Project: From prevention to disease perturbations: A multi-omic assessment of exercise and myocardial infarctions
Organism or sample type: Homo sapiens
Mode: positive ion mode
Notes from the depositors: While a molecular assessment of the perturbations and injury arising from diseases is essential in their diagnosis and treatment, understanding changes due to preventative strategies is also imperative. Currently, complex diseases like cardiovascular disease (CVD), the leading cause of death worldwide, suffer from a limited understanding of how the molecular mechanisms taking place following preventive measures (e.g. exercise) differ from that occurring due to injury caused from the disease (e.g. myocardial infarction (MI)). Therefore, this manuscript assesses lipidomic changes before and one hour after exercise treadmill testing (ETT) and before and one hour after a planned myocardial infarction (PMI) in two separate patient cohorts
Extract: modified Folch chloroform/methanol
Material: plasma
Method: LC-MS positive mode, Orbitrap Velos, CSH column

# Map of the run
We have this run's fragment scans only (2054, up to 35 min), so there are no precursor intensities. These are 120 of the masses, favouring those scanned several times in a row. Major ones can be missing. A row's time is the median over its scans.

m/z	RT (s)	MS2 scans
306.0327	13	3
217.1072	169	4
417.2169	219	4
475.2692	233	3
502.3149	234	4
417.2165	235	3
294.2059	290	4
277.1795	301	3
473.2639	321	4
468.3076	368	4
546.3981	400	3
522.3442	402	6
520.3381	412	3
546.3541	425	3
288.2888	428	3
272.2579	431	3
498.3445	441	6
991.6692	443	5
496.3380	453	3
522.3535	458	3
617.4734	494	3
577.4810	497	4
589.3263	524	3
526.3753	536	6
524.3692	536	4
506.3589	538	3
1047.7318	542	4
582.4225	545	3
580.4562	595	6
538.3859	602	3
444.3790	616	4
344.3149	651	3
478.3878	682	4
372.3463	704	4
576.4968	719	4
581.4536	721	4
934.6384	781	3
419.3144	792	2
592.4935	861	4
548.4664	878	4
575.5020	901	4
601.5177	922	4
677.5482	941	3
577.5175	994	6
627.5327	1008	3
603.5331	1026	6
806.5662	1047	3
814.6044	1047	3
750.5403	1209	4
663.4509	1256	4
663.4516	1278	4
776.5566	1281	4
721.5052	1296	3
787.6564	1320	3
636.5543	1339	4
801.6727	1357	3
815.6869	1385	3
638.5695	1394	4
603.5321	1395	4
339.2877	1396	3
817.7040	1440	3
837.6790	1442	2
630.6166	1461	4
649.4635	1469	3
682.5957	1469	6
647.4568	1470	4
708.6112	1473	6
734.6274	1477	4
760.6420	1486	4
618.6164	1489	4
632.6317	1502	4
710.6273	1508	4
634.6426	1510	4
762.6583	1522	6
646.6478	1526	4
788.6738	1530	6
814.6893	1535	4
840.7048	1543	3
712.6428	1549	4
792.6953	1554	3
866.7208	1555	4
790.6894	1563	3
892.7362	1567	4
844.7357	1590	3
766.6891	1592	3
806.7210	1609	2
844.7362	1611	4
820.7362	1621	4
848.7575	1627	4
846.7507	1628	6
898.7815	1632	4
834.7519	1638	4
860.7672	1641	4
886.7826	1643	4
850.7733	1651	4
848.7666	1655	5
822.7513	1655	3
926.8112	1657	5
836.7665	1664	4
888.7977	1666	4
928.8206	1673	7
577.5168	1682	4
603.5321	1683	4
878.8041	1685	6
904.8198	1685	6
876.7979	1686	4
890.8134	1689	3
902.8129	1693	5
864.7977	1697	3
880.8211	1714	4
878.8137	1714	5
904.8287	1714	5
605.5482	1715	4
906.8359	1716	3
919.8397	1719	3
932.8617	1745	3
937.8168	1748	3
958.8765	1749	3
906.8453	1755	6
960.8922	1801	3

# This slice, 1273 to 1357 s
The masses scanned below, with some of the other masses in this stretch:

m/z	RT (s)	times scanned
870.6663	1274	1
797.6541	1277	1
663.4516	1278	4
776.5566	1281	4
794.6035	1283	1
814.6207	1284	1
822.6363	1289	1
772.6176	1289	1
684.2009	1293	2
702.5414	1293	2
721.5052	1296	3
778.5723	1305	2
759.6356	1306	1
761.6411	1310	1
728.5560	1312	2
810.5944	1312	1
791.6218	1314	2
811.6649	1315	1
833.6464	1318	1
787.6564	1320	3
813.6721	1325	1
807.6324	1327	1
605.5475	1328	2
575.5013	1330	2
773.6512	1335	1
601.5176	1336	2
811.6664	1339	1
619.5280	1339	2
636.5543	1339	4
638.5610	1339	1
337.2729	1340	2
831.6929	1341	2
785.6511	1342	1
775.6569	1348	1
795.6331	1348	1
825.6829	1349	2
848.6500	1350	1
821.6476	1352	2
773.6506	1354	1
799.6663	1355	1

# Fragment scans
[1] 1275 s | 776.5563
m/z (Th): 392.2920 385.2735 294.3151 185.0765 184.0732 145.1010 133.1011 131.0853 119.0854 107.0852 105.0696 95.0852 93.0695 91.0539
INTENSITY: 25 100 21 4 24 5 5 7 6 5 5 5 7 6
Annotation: Ion formula C45H79NO7P+; adduct and structure open. Class: Glycerophospholipids.
Annotated peaks:
  392.2920 = C20H43NO4P+
  385.2735 = C25H37O3+
  294.3151 = C20H40N+
  184.0732 = C5H15NO4P+
  145.1010 = C11H13+
  133.1011 = C10H13+
  131.0853 = C10H11+
  119.0854 = C9H11+
  107.0852 = C8H11+
  105.0696 = C8H9+
  95.0852 = C7H11+
  93.0695 = C7H9+
  91.0539 = C7H7+

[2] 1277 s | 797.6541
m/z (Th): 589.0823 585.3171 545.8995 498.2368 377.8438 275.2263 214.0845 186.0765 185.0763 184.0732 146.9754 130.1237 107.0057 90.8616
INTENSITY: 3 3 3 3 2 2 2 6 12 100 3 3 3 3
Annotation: Ion formula C46H90N2O6P+; adduct and structure open.
Annotated peaks:
  184.0732 = C5H15NO4P+

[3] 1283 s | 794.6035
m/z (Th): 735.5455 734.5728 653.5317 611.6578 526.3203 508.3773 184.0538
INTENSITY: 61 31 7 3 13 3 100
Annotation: Best ion formula, uncertain: C46H85NO7P+. Much of the strong signal is not assigned to this ion.

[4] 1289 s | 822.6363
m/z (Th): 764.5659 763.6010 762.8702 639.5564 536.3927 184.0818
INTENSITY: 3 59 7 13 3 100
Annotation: Best ion formula, uncertain: C48H89NO7P+. A better scan would help confirm this.

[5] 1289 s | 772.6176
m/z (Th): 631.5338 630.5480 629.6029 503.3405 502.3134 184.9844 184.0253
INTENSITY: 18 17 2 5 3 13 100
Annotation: Ion formula C44H87NO7P+; adduct and structure open. A better scan would help confirm this.

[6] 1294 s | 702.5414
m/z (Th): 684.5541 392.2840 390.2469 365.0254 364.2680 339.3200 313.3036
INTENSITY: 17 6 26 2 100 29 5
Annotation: Ion formula C39H77NO7P+; adduct and structure open. A better scan would help confirm this.

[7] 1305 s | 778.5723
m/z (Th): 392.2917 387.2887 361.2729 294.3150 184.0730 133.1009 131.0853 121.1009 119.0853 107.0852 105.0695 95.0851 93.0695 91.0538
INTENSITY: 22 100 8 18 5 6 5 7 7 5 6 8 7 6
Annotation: Ion formula C45H81NO7P+; adduct and structure open.
Annotated peaks:
  392.2917 = C20H43NO4P+
  387.2887 = C25H39O3+
  361.2729 = C23H37O3+
  294.3150 = C20H40N+
  184.0730 = C5H15NO4P+
  133.1009 = C10H13+
  131.0853 = C10H11+
  121.1009 = C9H13+
  119.0853 = C9H11+
  107.0852 = C8H11+
  105.0695 = C8H9+
  95.0851 = C7H11+
  93.0695 = C7H9+
  91.0538 = C7H7+

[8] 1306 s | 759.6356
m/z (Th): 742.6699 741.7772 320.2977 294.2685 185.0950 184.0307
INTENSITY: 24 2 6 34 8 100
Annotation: Likely formula C43H87N2O6P ([M+H]+, ion C43H88N2O6P+).
Annotated peaks:
  185.0950 = C13H13O+

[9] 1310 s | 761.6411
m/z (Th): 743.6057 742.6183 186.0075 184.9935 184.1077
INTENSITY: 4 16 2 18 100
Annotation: Best ion formula, uncertain: C43H88N2O6P+. The selected precursor is its M+2 isotope peak.

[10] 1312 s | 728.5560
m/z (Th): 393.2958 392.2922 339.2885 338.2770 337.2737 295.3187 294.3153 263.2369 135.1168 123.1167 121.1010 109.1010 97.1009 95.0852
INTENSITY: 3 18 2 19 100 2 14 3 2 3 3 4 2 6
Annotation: Ion formula C41H79NO7P+; adduct and structure open.
Annotated peaks:
  392.2922 = C20H43NO4P+
  337.2737 = C21H37O3+
  294.3153 = C20H40N+
  109.1010 = C8H13+
  95.0852 = C7H11+

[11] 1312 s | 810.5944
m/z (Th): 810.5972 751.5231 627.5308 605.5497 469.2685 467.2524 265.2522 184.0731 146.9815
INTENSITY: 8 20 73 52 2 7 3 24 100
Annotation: Ion formula C44H86NNaO8P+; adduct and structure open. A better scan would help confirm this.
Annotated peaks:
  810.5972 = precursor
  751.5231 = C41H77NaO8P+ loss of C3H9N
  627.5308 = C39H72NaO4+ loss of C5H14NO4P
  467.2524 = C23H41NaO6P+
  146.9815 = C2H5NaO4P+

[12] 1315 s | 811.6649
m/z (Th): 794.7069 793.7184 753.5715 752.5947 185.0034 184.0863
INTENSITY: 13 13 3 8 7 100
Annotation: Tentatively the lipid SM 42:3;O2 (C47H91N2O6P, [M+H]+). A better scan would help confirm this.
Annotated peaks:
  752.5947 = C44H83NO6P+ loss of C3H9N

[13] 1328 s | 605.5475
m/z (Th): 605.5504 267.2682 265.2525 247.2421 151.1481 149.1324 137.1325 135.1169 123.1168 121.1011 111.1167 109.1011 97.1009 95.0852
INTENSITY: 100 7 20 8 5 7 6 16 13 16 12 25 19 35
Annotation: Likely formula C39H74O5 ([M+H-H2O]+, ion C39H73O4+).
Annotated peaks:
  605.5504 = precursor
  267.2682 = C18H35O+
  265.2525 = C18H33O+
  247.2421 = C18H31+
  151.1481 = C11H19+
  149.1324 = C11H17+
  137.1325 = C10H17+
  135.1169 = C10H15+
  123.1168 = C9H15+
  121.1011 = C9H13+
  111.1167 = C8H15+
  109.1011 = C8H13+
  97.1009 = C7H13+
  95.0852 = C7H11+

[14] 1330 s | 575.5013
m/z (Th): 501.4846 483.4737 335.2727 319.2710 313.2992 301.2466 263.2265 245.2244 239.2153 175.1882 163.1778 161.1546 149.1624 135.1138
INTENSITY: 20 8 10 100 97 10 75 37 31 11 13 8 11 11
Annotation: Best ion formula, uncertain: C37H67O4+. Much of the strong signal is not assigned to this ion.

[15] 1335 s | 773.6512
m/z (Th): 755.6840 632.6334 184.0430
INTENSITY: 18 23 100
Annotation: Tentatively the lipid PE-Cer 42:1;O2 (C44H89N2O6P, [M+H]+).
Annotated peaks:
  632.6334 = C42H82NO2+ loss of C2H8NO4P

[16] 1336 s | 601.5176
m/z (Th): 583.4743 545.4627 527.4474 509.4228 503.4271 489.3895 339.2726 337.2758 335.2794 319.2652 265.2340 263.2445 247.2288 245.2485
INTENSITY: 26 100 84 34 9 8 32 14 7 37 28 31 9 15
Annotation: Best ion formula, uncertain: C39H69O4+. A better scan would help confirm this. Much of the strong signal is not assigned to this ion.

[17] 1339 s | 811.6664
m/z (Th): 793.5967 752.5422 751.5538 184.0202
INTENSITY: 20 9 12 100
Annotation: Best ion formula, uncertain: C47H92N2O6P+. A better scan would help confirm this.

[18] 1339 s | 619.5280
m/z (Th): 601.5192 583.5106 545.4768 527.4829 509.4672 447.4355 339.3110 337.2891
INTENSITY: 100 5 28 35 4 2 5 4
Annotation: Best ion formula, uncertain: C39H71O5+.
Annotated peaks:
  601.5192 = C39H69O4+ loss of H2O
  527.4829 = C36H63O2+ loss of C3H8O3
  337.2891 = C25H37+

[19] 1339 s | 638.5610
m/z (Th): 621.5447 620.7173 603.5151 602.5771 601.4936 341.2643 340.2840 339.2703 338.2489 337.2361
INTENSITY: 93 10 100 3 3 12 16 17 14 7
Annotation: Ion formula C39H74NO5+; adduct and structure open. The selected precursor is its M+2 isotope peak.

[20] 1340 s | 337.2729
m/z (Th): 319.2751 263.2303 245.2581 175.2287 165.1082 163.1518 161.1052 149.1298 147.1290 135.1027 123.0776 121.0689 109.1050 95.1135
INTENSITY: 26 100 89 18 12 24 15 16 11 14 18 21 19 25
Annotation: Best ion formula, uncertain: C21H37O3+. Much of the strong signal is not assigned to this ion.

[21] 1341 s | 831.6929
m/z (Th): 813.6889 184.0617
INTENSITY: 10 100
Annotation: Best ion formula, uncertain: C47H96N2O7P+. A better scan would help confirm this.

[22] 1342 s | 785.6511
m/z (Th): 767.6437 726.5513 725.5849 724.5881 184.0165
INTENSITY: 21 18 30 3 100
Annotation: Best ion formula, uncertain: C45H90N2O6P+. A better scan would help confirm this.
Annotated peaks:
  767.6437 = C45H88N2O5P+ loss of H2O
  725.5849 = C43H82O6P+ loss of C2H8N2
  184.0165 = C7H7NO3P+

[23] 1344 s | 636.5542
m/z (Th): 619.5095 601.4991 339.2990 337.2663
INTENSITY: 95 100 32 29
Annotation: Ion formula C39H74NO5+; adduct and structure open. A better scan would help confirm this. Much of the strong signal is not assigned to this ion.

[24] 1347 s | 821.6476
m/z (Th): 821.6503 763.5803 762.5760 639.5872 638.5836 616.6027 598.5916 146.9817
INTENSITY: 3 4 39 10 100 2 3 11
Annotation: Likely formula C46H91N2O6P ([M+Na]+, ion C46H91N2NaO6P+). Class: Sphingolipids.
Annotated peaks:
  821.6503 = precursor
  762.5760 = C43H82NNaO6P+ loss of C3H9N
  146.9817 = C2H5NaO4P+

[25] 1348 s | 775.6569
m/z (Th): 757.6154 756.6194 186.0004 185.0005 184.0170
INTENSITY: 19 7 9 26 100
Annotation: Best ion formula, uncertain: C44H90N2O6P+. The selected precursor is its M+2 isotope peak.

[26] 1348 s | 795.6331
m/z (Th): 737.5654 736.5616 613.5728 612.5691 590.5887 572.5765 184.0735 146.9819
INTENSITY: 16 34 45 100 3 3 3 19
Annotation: Likely formula C44H89N2O6P ([M+Na]+, ion C44H89N2NaO6P+).
Annotated peaks:
  736.5616 = C41H80NNaO6P+ loss of C3H9N
  146.9819 = C2H5NaO4P+

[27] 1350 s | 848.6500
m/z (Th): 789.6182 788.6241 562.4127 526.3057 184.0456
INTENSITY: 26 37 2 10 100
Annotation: Best ion formula, uncertain: C50H91NO7P+. A better scan would help confirm this.

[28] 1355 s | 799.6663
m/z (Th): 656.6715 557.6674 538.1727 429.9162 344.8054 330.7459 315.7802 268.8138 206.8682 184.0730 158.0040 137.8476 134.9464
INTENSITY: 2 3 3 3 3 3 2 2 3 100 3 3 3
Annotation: Appears at about the same time as scan 24, and the two masses fit one molecule, C46H91N2O6P, as [M+Na]+ there and [M+H]+ here. SM 41:2;O2, C46H91N2O6P, [M+H]+; sphingomyelin by its class-specific fragments.
Annotated peaks:
  184.0730 = C5H15NO4P+

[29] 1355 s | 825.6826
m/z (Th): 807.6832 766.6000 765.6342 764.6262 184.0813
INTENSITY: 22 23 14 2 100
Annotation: Ion formula C48H94N2O6P+; adduct and structure open. A better scan would help confirm this.

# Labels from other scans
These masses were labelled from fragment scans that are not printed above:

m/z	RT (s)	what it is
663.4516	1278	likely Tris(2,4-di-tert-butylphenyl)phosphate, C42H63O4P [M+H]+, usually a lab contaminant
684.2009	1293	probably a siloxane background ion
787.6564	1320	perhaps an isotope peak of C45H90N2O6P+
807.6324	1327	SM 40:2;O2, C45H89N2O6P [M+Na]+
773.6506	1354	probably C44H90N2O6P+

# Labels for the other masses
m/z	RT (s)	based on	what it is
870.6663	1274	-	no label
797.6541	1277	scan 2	C46H90N2O6P+
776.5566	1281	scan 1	C45H79NO7P+
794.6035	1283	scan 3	tentatively C46H85NO7P+ (the spectrum may be mixed)
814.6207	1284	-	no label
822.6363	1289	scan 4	tentatively C48H89NO7P+
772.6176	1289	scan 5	probably C44H87NO7P+
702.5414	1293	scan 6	probably C39H77NO7P+
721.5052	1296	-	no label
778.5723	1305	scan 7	C45H81NO7P+
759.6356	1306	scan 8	probably C43H87N2O6P [M+H]+
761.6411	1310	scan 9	perhaps an isotope peak of C43H88N2O6P+
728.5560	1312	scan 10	C41H79NO7P+
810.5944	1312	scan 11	probably C44H86NNaO8P+
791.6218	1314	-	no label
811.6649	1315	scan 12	tentatively SM 42:3;O2, C47H91N2O6P [M+H]+
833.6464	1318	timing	probably [M+Na]+ of the molecule that gives 811.6649 (tentatively SM 42:3;O2)
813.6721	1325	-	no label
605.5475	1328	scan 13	probably C39H74O5 [M+H-H2O]+
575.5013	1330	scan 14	tentatively C37H67O4+ (the spectrum may be mixed)
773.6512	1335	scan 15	tentatively PE-Cer 42:1;O2, C44H89N2O6P [M+H]+
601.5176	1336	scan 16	tentatively C39H69O4+ (the spectrum may be mixed)
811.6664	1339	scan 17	tentatively C47H92N2O6P+
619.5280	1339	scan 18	tentatively C39H71O5+
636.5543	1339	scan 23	probably C39H74NO5+ (the spectrum may be mixed)
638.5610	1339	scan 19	perhaps an isotope peak of C39H74NO5+
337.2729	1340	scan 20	tentatively C21H37O3+ (the spectrum may be mixed)
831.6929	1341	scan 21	tentatively C47H96N2O7P+
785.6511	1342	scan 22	tentatively C45H90N2O6P+
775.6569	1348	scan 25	perhaps an isotope peak of C44H90N2O6P+
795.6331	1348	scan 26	probably C44H89N2O6P [M+Na]+
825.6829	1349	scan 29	probably C48H94N2O6P+
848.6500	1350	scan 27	tentatively C50H91NO7P+
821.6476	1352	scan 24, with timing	probably [M+Na]+ of the molecule that gives 799.6663 (SM 41:2;O2)
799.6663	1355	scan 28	SM 41:2;O2, C46H91N2O6P [M+H]+

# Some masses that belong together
- At 1315 s, 2 masses probably come from one molecule, tentatively SM 42:3;O2 (C47H91N2O6P): 811.6649 [M+H]+ and 833.6464 [M+Na]+.
- At 1355 s, 2 masses probably come from one molecule, SM 41:2;O2 (C46H91N2O6P): 799.6663 [M+H]+ and 821.6476 [M+Na]+.